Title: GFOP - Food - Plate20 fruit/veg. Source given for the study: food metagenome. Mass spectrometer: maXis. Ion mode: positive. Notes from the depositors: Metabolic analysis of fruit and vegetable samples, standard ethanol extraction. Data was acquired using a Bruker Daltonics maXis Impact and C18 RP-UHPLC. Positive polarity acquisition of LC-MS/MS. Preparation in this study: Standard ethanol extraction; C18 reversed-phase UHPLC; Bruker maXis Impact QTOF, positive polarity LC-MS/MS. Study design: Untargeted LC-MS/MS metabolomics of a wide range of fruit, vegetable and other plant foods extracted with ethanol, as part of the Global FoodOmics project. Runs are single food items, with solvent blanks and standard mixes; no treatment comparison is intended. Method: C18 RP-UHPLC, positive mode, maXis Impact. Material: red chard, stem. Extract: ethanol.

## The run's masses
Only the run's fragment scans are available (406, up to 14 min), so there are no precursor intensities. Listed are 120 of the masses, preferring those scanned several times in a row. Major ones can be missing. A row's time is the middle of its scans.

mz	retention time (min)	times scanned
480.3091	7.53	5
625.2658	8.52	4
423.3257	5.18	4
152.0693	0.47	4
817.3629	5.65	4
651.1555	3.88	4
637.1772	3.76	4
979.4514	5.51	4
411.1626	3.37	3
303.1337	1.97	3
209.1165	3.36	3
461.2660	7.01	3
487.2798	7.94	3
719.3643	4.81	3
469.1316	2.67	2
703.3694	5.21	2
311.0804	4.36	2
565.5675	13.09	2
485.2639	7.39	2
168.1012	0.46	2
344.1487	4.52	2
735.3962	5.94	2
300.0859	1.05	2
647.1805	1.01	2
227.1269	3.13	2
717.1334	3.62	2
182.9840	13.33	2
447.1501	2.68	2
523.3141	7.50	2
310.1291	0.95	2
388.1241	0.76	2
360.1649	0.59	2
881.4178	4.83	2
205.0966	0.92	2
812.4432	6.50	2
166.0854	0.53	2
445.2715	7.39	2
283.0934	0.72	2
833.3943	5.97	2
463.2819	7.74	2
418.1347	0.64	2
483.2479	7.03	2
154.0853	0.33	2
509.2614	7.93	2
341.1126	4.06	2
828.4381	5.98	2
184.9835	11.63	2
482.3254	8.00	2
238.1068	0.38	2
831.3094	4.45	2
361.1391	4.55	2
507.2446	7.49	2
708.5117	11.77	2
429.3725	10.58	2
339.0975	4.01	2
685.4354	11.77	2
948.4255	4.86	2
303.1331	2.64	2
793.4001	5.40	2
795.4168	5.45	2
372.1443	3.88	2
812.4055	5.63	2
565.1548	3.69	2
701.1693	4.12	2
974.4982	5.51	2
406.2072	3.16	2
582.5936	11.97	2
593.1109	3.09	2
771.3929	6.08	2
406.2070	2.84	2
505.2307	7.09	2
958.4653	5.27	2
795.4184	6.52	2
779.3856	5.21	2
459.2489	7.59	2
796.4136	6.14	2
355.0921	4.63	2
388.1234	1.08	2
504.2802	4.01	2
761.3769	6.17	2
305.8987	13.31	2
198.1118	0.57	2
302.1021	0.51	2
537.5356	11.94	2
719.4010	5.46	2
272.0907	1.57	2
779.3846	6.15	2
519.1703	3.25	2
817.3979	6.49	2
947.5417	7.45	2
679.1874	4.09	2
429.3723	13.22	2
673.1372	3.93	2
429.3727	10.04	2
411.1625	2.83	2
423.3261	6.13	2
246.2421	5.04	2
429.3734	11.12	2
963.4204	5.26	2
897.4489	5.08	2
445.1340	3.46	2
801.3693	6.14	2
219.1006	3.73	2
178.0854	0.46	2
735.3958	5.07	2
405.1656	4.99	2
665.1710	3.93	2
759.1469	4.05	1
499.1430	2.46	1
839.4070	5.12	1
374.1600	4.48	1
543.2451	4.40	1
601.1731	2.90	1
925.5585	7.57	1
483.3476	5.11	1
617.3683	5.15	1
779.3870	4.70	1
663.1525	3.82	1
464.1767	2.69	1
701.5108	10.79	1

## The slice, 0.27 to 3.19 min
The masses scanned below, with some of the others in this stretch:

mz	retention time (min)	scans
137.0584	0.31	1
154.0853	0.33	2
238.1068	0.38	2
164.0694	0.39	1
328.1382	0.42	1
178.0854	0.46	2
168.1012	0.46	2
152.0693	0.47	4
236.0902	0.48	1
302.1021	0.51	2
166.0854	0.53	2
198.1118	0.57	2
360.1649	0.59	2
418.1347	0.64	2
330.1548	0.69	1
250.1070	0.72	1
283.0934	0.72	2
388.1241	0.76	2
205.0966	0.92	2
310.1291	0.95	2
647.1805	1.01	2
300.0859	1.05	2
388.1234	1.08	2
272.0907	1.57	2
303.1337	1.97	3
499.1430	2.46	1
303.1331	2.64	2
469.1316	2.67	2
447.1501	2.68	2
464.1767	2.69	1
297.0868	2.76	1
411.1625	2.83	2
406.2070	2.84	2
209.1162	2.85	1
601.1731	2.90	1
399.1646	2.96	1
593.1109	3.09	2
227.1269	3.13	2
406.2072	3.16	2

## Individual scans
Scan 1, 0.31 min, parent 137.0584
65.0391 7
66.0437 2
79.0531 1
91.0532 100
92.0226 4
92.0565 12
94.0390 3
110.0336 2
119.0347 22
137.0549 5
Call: Ranked ion formulas (unconfirmed): C8H9O2+ 0.76. If right, neutral C8H8O2, [M+H]+. Under C8H9O2+: peaks explained: 91.0532 C7H7+, 65.0391 C5H5+. Losses from the precursor: CH2O2 to 91.0532.

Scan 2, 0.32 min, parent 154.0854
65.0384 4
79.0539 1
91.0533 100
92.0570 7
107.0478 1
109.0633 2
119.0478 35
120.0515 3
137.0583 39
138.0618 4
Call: [M+H]+, C8H11NO2, NCCc1ccc(O)c(O)c1, Dopamine [level 2]. (Phenols).
Assigned peaks:
  m/z 65.0384 C5H5+
  m/z 79.0539 C6H7+
  m/z 91.0533 C7H7+ benzyl/tropylium
  m/z 109.0633 C7H9O+
  m/z 119.0478 C8H7O+
  m/z 137.0583 C8H9O2+

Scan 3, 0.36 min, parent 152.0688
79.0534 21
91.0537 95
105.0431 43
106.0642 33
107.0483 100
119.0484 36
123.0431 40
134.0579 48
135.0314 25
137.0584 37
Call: Composition C8H10NO2+; not identified further.
Assigned peaks:
  m/z 79.0534 C6H7+
  m/z 91.0537 C7H7+
  m/z 106.0642 C7H8N+
  m/z 107.0483 C7H7O+
  m/z 123.0431 C7H7O2+
  m/z 134.0579 C8H8NO+

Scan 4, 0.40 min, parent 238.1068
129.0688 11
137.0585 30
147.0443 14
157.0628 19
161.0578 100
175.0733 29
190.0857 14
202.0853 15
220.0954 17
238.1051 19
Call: Composition C12H16NO4+; not identified further.
Assigned peaks:
  m/z 129.0688 C10H9+
  m/z 137.0585 C8H9O2+
  m/z 147.0443 C9H7O2+
  m/z 157.0628 C11H9O+
  m/z 161.0578 C10H9O2+
  m/z 175.0733 C11H11O2+
  m/z 190.0857 C11H12NO2+
  m/z 202.0853 C12H12NO2+
  m/z 220.0954 C12H14NO3+
  m/z 238.1051 precursor

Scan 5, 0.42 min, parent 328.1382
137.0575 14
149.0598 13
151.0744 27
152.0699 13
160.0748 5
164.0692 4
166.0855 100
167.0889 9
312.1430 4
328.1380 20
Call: C15H22NO7+; most likely C15H21NO7 as [M+H]+. No structure assigned.
Assigned peaks:
  m/z 137.0575 C8H9O2+
  m/z 149.0598 C9H9O2+
  m/z 151.0744 C9H11O2+
  m/z 152.0699 C8H10NO2+
  m/z 160.0748 C10H10NO+
  m/z 164.0692 C9H10NO2+
  m/z 166.0855 C9H12NO2+
  m/z 328.1380 precursor

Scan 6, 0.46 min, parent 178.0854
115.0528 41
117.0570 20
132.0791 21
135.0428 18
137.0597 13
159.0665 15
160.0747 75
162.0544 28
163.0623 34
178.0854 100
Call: C10H12NO2+; most likely C10H11NO2 as [M+H]+. No structure assigned.
Structure candidates for C10H11NO2 [M+H]+, most likely first:
  1,2-Dehydrosalsolinol, CC1=NCCc2cc(O)c(O)cc21: 0.11
  not listed: 0.89
Assigned peaks:
  m/z 115.0528 C9H7+
  m/z 132.0791 C9H10N+
  m/z 135.0428 C8H7O2+
  m/z 137.0597 C8H9O2+
  m/z 160.0747 C10H10NO+
  m/z 162.0544 C9H8NO2+
  m/z 178.0854 precursor

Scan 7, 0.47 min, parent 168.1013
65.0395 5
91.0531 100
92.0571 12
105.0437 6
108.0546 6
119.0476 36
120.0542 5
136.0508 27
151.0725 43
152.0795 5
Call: [M+H]+, C9H13NO2, COc1cc(CCN)ccc1O, 3-methoxytyramine [level 2]. Belongs to Benzenoids / Phenols.
Assigned peaks:
  m/z 65.0395 C5H5+
  m/z 91.0531 C7H7+ benzyl/tropylium
  m/z 119.0476 C8H7O+

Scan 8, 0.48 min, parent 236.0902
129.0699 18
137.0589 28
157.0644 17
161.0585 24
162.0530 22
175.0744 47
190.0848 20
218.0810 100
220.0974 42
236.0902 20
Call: Tentative composition C12H14NO4+.
Assigned peaks:
  m/z 129.0699 C10H9+
  m/z 137.0589 C8H9O2+
  m/z 157.0644 C11H9O+
  m/z 161.0585 C10H9O2+
  m/z 162.0530 C9H8NO2+
  m/z 175.0744 C11H11O2+
  m/z 190.0848 C11H12NO2+
  m/z 218.0810 C12H12NO3+
  m/z 236.0902 precursor

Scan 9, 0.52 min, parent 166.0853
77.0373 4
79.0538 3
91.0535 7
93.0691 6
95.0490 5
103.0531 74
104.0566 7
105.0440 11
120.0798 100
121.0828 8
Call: [M+H]+ of Phenylalanine (C9H11NO2); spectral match. NC(Cc1ccccc1)C(=O)O. Class: Organic acids and derivatives / Carboxylic acids and derivatives.
Assigned peaks:
  m/z 79.0538 C6H7+ (*c1ccccc1)
  m/z 91.0535 C7H7+ benzyl/tropylium
  m/z 93.0691 C7H9+ (*Cc1ccccc1)
  m/z 95.0490 C6H7O+
  m/z 103.0531 C8H7+
  m/z 120.0798 C8H10N+ phenylalanine immonium

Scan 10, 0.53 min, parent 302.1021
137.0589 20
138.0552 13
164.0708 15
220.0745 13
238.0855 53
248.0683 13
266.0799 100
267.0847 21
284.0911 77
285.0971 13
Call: C16H16NO5+; most likely C16H15NO5 as [M+H]+. No structure assigned.
Assigned peaks:
  m/z 137.0589 C8H9O2+
  m/z 138.0552 C7H8NO2+
  m/z 164.0708 C9H10NO2+
  m/z 220.0745 C15H10NO+
  m/z 238.0855 C15H12NO2+
  m/z 248.0683 C16H10NO2+
  m/z 266.0799 C16H12NO3+
  m/z 284.0911 C16H14NO4+

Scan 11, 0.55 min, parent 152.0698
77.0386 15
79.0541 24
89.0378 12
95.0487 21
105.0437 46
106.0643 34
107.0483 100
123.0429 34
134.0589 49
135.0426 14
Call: Composition C8H10NO2+; not identified further. Class: Phenols.
Assigned peaks:
  m/z 77.0386 C6H5+
  m/z 79.0541 C6H7+
  m/z 89.0378 C7H5+
  m/z 95.0487 C6H7O+
  m/z 106.0643 C7H8N+
  m/z 107.0483 C7H7O+
  m/z 123.0429 C7H7O2+
  m/z 134.0589 C8H8NO+
  m/z 135.0426 C8H7O2+

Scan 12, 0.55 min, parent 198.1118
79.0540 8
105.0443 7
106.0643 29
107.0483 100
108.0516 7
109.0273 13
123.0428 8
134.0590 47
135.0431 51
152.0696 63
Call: C10H16NO3+; most likely C10H15NO3 as [M+H]+. No structure assigned.
Structure candidates for C10H15NO3 [M+H]+, most likely first:
  4-(2-amino-1-ethoxyethyl)benzene-1,2-diol, CCOC(CN)c1ccc(O)c(O)c1: 0.33
  not listed: 0.67
Assigned peaks:
  m/z 79.0540 C6H7+
  m/z 106.0643 C7H8N+
  m/z 107.0483 C7H7O+
  m/z 109.0273 C6H5O2+
  m/z 123.0428 C7H7O2+
  m/z 134.0590 C8H8NO+
  m/z 135.0431 C8H7O2+
  m/z 152.0696 C8H10NO2+

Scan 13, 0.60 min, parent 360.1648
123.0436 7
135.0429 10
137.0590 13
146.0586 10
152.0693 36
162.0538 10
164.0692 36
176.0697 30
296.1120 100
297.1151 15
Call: Ranked ion formulas (unconfirmed): C16H26NO8+ 0.64. If right, neutral C16H22O8, [M+NH4]+. Under C16H26NO8+: assigned product ions: 296.1120 C14H18NO6+, 176.0697 C10H10NO2+, 164.0692 C9H10NO2+, 162.0538 C9H8NO2+, 152.0693 C8H10NO2+, 137.0590 C8H9O2+, 135.0429 C8H7O2+, 123.0436 C7H7O2+.

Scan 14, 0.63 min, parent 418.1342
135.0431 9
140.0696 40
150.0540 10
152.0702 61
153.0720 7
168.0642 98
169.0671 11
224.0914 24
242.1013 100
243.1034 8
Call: C17H24NO11+; most likely C17H23NO11 as [M+H]+. No structure assigned.
Assigned peaks:
  m/z 135.0431 C8H7O2+
  m/z 140.0696 C7H10NO2+
  m/z 150.0540 C8H8NO2+
  m/z 152.0702 C8H10NO2+
  m/z 168.0642 C8H10NO3+
  m/z 224.0914 C11H14NO4+
  m/z 242.1013 C11H16NO5+

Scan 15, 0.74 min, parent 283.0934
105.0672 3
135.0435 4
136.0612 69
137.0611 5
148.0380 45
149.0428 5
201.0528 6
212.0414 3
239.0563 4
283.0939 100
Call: Tentative composition C13H11N6O2+.
Structure candidates for C13H10N6O2 [M+H]+, most likely first:
  C(=NNc1ncnc2nc[nH]c12)c1ccc2c(c1)OCO2: 0.18
  O=C(O)c1ccc(C=NNc2ncnc3nc[nH]c23)cc1 (in silico): 0.06
  not listed: 0.76
Assigned peaks:
  m/z 135.0435 C8H7O2+
  m/z 136.0612 C5H6N5+
  m/z 148.0380 C8H6NO2+
  m/z 239.0563 C12H7N4O2+
  m/z 283.0939 precursor

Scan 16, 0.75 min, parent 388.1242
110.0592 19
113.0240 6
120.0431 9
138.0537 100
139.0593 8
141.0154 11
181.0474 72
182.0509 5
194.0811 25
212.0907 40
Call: C16H22NO10+; most likely C16H21NO10 as [M+H]+. No structure assigned.
Assigned peaks:
  m/z 110.0592 C6H8NO+
  m/z 120.0431 C7H6NO+
  m/z 138.0537 C7H8NO2+
  m/z 181.0474 C9H9O4+
  m/z 194.0811 C10H12NO3+
  m/z 212.0907 C10H14NO4+

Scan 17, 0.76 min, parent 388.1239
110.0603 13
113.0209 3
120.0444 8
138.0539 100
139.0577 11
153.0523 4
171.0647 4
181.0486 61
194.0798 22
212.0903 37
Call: C16H22NO10+; most likely C16H21NO10 as [M+H]+. No structure assigned.
Assigned peaks:
  m/z 110.0603 C6H8NO+
  m/z 120.0444 C7H6NO+
  m/z 138.0539 C7H8NO2+
  m/z 153.0523 C8H9O3+
  m/z 181.0486 C9H9O4+
  m/z 194.0798 C10H12NO3+
  m/z 212.0903 C10H14NO4+

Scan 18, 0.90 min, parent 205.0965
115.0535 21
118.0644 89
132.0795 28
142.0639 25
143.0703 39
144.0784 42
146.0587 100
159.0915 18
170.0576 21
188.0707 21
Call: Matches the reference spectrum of Tryptophan. Formula C11H12N2O2, ion [M+H]+, structure NC(Cc1c[nH]c2ccccc12)C(=O)O. Belongs to Organoheterocyclic compounds > Indoles and derivatives.
Assigned peaks:
  m/z 115.0535 C9H7+
  m/z 118.0644 C8H8N+ (*c1c[nH]c2ccccc12)
  m/z 132.0795 C9H10N+ (*Cc1c[nH]c2ccccc12)
  m/z 142.0639 C10H8N+
  m/z 144.0784 C10H10N+
  m/z 146.0587 C9H8NO+
  m/z 159.0915 C10H11N2+ tryptophan immonium
  m/z 170.0576 C11H8NO+
  m/z 188.0707 C11H10NO2+

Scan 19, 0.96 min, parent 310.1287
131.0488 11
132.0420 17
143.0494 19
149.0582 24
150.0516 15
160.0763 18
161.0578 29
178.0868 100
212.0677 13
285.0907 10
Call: Losses from the precursor: C5H8O4 to 178.0868.

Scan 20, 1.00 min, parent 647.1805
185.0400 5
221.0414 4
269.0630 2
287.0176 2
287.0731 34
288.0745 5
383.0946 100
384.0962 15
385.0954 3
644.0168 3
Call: Tentative composition C25H36NaO18+.
Assigned peaks:
  m/z 185.0400 C6H10NaO5+

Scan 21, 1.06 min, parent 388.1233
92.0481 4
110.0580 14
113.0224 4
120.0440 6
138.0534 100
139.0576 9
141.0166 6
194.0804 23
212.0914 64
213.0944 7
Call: C16H22NO10+; most likely C16H21NO10 as [M+H]+. No structure assigned.
Assigned peaks:
  m/z 110.0580 C6H8NO+
  m/z 113.0224 C5H5O3+
  m/z 120.0440 C7H6NO+
  m/z 138.0534 C7H8NO2+
  m/z 141.0166 C6H5O4+
  m/z 194.0804 C10H12NO3+
  m/z 212.0914 C10H14NO4+

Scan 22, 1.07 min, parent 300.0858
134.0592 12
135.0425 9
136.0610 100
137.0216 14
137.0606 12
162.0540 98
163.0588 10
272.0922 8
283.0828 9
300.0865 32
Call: Tentative composition C16H14NO5+.
Assigned peaks:
  m/z 134.0592 C8H8NO+
  m/z 135.0425 C8H7O2+
  m/z 137.0216 C7H5O3+
  m/z 162.0540 C9H8NO2+
  m/z 300.0865 precursor

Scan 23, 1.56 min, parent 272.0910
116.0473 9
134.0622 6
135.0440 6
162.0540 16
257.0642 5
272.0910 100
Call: C15H14NO4+; most likely C15H13NO4 as [M+H]+. No structure assigned.
Assigned peaks:
  m/z 116.0473 C8H6N+
  m/z 135.0440 C8H7O2+
  m/z 162.0540 C9H8NO2+
  m/z 272.0910 precursor

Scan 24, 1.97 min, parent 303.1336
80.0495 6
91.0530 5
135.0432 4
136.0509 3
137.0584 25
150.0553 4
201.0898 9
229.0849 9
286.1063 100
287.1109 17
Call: Tentative composition C16H19N2O4+.
Assigned peaks:
  m/z 80.0495 C5H6N+
  m/z 91.0530 C7H7+
  m/z 137.0584 C8H9O2+
  m/z 201.0898 C13H13O2+
  m/z 229.0849 C14H13O3+
  m/z 286.1063 C16H16NO4+

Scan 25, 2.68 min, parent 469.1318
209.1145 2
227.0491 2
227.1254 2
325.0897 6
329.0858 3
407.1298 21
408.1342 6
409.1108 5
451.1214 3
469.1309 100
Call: Tentatively COc1cc(OC2OC(COC(=O)CC(C)(O)CC(=O)O)C(O)C(O)C2O)ccc1O or a related isomer (C19H26O12, [M+Na]+). Class: Saccharolipids.
Assigned peaks:
  m/z 329.0858 C14H17O9+
  m/z 407.1298 C18H24NaO9+
  m/z 451.1214 C19H24NaO11+
  m/z 469.1309 precursor

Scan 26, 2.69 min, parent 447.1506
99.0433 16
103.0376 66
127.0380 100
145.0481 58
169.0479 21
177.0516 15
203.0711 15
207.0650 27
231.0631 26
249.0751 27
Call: Elutes with scan 25, and the two masses fit one molecule, C19H26O12, as [M+Na]+ there and [M+H]+ here. Tentatively COc1cc(OC2OC(COC(=O)CC(C)(O)CC(=O)O)C(O)C(O)C2O)ccc1O or a related isomer (C19H26O12, [M+H]+).
Structure candidates for C19H26O12 [M+H]+, most likely first:
  COc1cc(OC2OC(COC(=O)CC(C)(O)CC(=O)O)C(O)C(O)C2O)ccc1O: 0.23
  not listed: 0.77
Assigned peaks:
  m/z 99.0433 C5H7O2+
  m/z 103.0376 C4H7O3+
  m/z 127.0380 C6H7O3+
  m/z 145.0481 C6H9O4+
  m/z 169.0479 C8H9O4+
  m/z 207.0650 C11H11O4+
  m/z 231.0631 C13H11O4+
  m/z 249.0751 C13H13O5+

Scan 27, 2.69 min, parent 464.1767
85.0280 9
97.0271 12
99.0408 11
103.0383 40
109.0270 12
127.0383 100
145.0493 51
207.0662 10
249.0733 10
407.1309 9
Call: Appears at about the same time as scan 25, and the two masses fit one molecule, C19H26O12, as [M+Na]+ there and [M+NH4]+ here. Tentatively COc1cc(OC2OC(COC(=O)CC(C)(O)CC(=O)O)C(O)C(O)C2O)ccc1O or a related isomer (C19H26O12, [M+NH4]+).
Structure candidates for C19H26O12 [M+NH4]+, most likely first:
  COc1cc(OC2OC(COC(=O)CC(C)(O)CC(=O)O)C(O)C(O)C2O)ccc1O: 0.28
  not listed: 0.72
Assigned peaks:
  m/z 85.0280 C4H5O2+
  m/z 97.0271 C5H5O2+
  m/z 103.0383 C4H7O3+
  m/z 109.0270 C6H5O2+
  m/z 127.0383 C6H7O3+
  m/z 145.0493 C6H9O4+
  m/z 249.0733 C13H13O5+

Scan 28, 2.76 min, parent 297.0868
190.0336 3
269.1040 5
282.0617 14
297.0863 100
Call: Tentative composition C16H13N2O4+.
Structure candidates for C16H12N2O4 [M+H]+, most likely first:
  5-Hydroxy-4-methoxy-3-methyl-2,6-canthinedione, COc1c(O)c(=O)n2c3ccccc3c3cc(=O)n(C)c1c32: 0.21
  not listed: 0.79

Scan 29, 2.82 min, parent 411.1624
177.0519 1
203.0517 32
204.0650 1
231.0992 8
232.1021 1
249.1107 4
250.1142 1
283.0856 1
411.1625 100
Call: C18H28NaO9+; most likely C18H28O9 as [M+Na]+. No structure assigned.
Structure candidates for C18H28O9 [M+Na]+, most likely first:
  beta-Glucopyranosyl-11-hydroxyjasmonic acid, CC(C=CCC1C(=O)CCC1CC(=O)O)OC1OC(CO)C(O)C(O)C1O: 0.10
  CC=CC(CC1C(=O)CCC1CC(=O)O)OC1OC(CO)C(O)C(O)C1O: 0.08
  not listed: 0.82
Assigned peaks:
  m/z 203.0517 C6H12NaO6+
  m/z 231.0992 C12H16NaO3+
  m/z 249.1107 C14H17O4+
  m/z 411.1625 precursor

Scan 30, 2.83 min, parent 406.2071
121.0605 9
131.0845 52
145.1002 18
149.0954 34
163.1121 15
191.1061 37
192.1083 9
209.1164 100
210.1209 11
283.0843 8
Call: Elutes with scan 29, and the two masses fit one molecule, C18H28O9, as [M+Na]+ there and [M+NH4]+ here. So this ion is probably C18H32NO9+.
Structure candidates for C18H28O9 [M+NH4]+, most likely first:
  CC=CC(CC1C(=O)CCC1CC(=O)O)OC1OC(CO)C(O)C(O)C1O: 0.14
  beta-Glucopyranosyl-11-hydroxyjasmonic acid, CC(C=CCC1C(=O)CCC1CC(=O)O)OC1OC(CO)C(O)C(O)C1O: 0.14
  O=C(O)CC1CCC(=O)C1CCC=CCOC1OC(CO)C(O)C(O)C1O: 0.09
  O=C(O)CC1CCC(=O)C1CC=CCCOC1C(CO)OC(O)C(O)C1O: 0.05
  not listed: 0.58
Assigned peaks:
  m/z 131.0845 C10H11+
  m/z 145.1002 C11H13+
  m/z 149.0954 C10H13O+
  m/z 191.1061 C12H15O2+
  m/z 209.1164 C12H17O3+

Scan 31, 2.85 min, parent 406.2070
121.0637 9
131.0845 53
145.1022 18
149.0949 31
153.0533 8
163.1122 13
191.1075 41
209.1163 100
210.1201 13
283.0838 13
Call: Comes out with scan 29, and together they fit one molecule, C18H28O9, as [M+Na]+ there and [M+NH4]+ here. The ion is then C18H32NO9+.
Structure candidates for C18H28O9 [M+NH4]+, most likely first:
  CC=CC(CC1C(=O)CCC1CC(=O)O)OC1OC(CO)C(O)C(O)C1O: 0.14
  beta-Glucopyranosyl-11-hydroxyjasmonic acid, CC(C=CCC1C(=O)CCC1CC(=O)O)OC1OC(CO)C(O)C(O)C1O: 0.14
  O=C(O)CC1CCC(=O)C1CCC=CCOC1OC(CO)C(O)C(O)C1O: 0.09
  O=C(O)CC1CCC(=O)C1CC=CCCOC1C(CO)OC(O)C(O)C1O: 0.05
  not listed: 0.58
Assigned peaks:
  m/z 121.0637 C8H9O+
  m/z 131.0845 C10H11+
  m/z 149.0949 C10H13O+
  m/z 153.0533 C8H9O3+
  m/z 209.1163 C12H17O3+

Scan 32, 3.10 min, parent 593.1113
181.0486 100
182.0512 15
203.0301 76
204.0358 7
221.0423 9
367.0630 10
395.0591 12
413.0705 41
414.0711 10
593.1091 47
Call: C24H26NaO16+; most likely C24H26O16 as [M+Na]+. No structure assigned.
Structure candidates for C24H26O16 [M+Na]+, most likely first:
  COc1cc(C(=O)OC(C(=O)O)C(O)C(O)C(OC(=O)c2cc(OC)c(O)c(OC)c2)C(=O)O)cc(OC)c1O (in silico): 0.16
  not listed: 0.84
Assigned peaks:
  m/z 181.0486 C9H9O4+
  m/z 203.0301 C9H8NaO4+
  m/z 395.0591 C17H15O11+
  m/z 413.0705 C17H17O12+
  m/z 593.1091 precursor

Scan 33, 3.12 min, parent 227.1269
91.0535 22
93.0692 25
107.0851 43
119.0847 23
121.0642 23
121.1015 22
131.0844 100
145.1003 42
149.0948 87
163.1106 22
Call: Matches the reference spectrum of 12-hydroxyjasmonic acid. Formula C12H18O4, ion [M+H]+, structure O=C(O)CC1CCC(=O)C1CC=CCCO. Compound class: Lipids and lipid-like molecules / Fatty Acyls.
Assigned peaks:
  m/z 91.0535 C7H7+
  m/z 93.0692 C7H9+
  m/z 107.0851 C8H11+
  m/z 119.0847 C9H11+
  m/z 121.0642 C8H9O+
  m/z 121.1015 C9H13+
  m/z 131.0844 C10H11+
  m/z 145.1003 C11H13+
  m/z 149.0948 C10H13O+
  m/z 163.1106 C11H15O+

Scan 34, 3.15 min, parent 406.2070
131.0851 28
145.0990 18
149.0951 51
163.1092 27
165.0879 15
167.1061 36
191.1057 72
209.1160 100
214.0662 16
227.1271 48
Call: Likely 12:4+3O fatty acyl hexoside, O=C(O)CC1CCC(=O)C1CC=CCCOC1OC(CO)C(O)C(O)C1O or a close isomer (C18H28O9, [M+NH4]+). Class: Fatty Acyls.
Structure candidates for C18H28O9 [M+NH4]+, most likely first:
  12:4+3O fatty acyl hexoside, O=C(O)CC1CCC(=O)C1CC=CCCOC1OC(CO)C(O)C(O)C1O: 0.11
  CC=CC(CC1C(=O)CCC1CC(=O)O)OC1OC(CO)C(O)C(O)C1O: 0.06
  beta-Glucopyranosyl-11-hydroxyjasmonic acid, CC(C=CCC1C(=O)CCC1CC(=O)O)OC1OC(CO)C(O)C(O)C1O: 0.04
  O=C(O)CC1CCC(=O)C1CC=CCCOC1C(CO)OC(O)C(O)C1O: 0.03
  not listed: 0.76
Assigned peaks:
  m/z 131.0851 C10H11+
  m/z 145.0990 C11H13+
  m/z 149.0951 C10H13O+
  m/z 163.1092 C11H15O+
  m/z 167.1061 C10H15O2+
  m/z 191.1057 C12H15O2+
  m/z 209.1160 C12H17O3+
  m/z 227.1271 C12H19O4+

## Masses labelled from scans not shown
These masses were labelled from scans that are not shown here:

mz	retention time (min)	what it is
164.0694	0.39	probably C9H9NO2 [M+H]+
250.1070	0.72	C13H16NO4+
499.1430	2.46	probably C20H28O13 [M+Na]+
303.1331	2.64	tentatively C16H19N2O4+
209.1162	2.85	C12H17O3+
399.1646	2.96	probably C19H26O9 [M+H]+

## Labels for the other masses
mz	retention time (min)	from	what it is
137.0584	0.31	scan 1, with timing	probably [M+H-NH3]+ of the molecule that gives 154.0853 (putatively Dopamine)
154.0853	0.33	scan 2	putatively Dopamine, C8H11NO2 [M+H]+
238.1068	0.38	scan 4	C12H16NO4+
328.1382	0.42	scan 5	probably C15H21NO7 [M+H]+
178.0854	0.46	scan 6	probably C10H11NO2 [M+H]+
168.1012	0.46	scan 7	putatively 3-methoxytyramine, C9H13NO2 [M+H]+
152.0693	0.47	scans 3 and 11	C8H10NO2+
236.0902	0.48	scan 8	tentatively C12H14NO4+
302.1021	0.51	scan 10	probably C16H15NO5 [M+H]+
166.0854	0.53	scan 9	putatively Phenylalanine, C9H11NO2 [M+H]+
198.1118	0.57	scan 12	probably C10H15NO3 [M+H]+
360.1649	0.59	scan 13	unknown
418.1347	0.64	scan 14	probably C17H23NO11 [M+H]+
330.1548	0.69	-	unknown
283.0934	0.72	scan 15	tentatively C13H11N6O2+
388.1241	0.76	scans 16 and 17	probably C16H21NO10 [M+H]+
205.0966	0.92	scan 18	putatively Tryptophan, C11H12N2O2 [M+H]+
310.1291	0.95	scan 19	unknown
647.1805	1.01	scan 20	tentatively C25H36NaO18+
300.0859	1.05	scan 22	tentatively C16H14NO5+
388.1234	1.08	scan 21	probably C16H21NO10 [M+H]+
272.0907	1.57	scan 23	probably C15H13NO4 [M+H]+
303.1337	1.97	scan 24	tentatively C16H19N2O4+
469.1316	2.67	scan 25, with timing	probably [M+Na]+ of the molecule that gives 447.1501 (C19H26O12)
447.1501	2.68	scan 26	tentatively COc1cc(OC2OC(COC(=O)CC(C)(O)CC(=O)O)C(O)C(O)C2O)ccc1O or an isomer, C19H26O12 [M+H]+
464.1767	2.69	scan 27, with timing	probably [M+NH4]+ of the molecule that gives 447.1501 (C19H26O12)
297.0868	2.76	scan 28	tentatively C16H13N2O4+
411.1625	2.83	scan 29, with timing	probably [M+Na]+ of the molecule that gives 406.2070 (C18H28O9)
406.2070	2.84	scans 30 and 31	probably C18H28O9 [M+NH4]+
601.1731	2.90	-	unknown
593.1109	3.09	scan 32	probably C24H26O16 [M+Na]+
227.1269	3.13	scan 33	putatively 12-hydroxyjasmonic acid, C12H18O4 [M+H]+
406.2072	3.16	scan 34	likely 12:4+3O fatty acyl hexoside or an isomer, C18H28O9 [M+NH4]+

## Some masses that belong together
- At 0.33 min, 2 masses probably come from one molecule, putatively Dopamine (C8H11NO2): 154.0853 [M+H]+ and 137.0584 [M+H-NH3]+.
- At 2.68 min, 3 masses probably come from one molecule, tentatively COc1cc(OC2OC(COC(=O)CC(C)(O)CC(=O)O)C(O)C(O)C2O)ccc1O or an isomer (C19H26O12): 447.1501 [M+H]+, 469.1316 [M+Na]+ and 464.1767 [M+NH4]+.
- At 2.84 min, 2 masses probably come from one molecule, C18H28O9: 406.2070 [M+NH4]+ and 411.1625 [M+Na]+.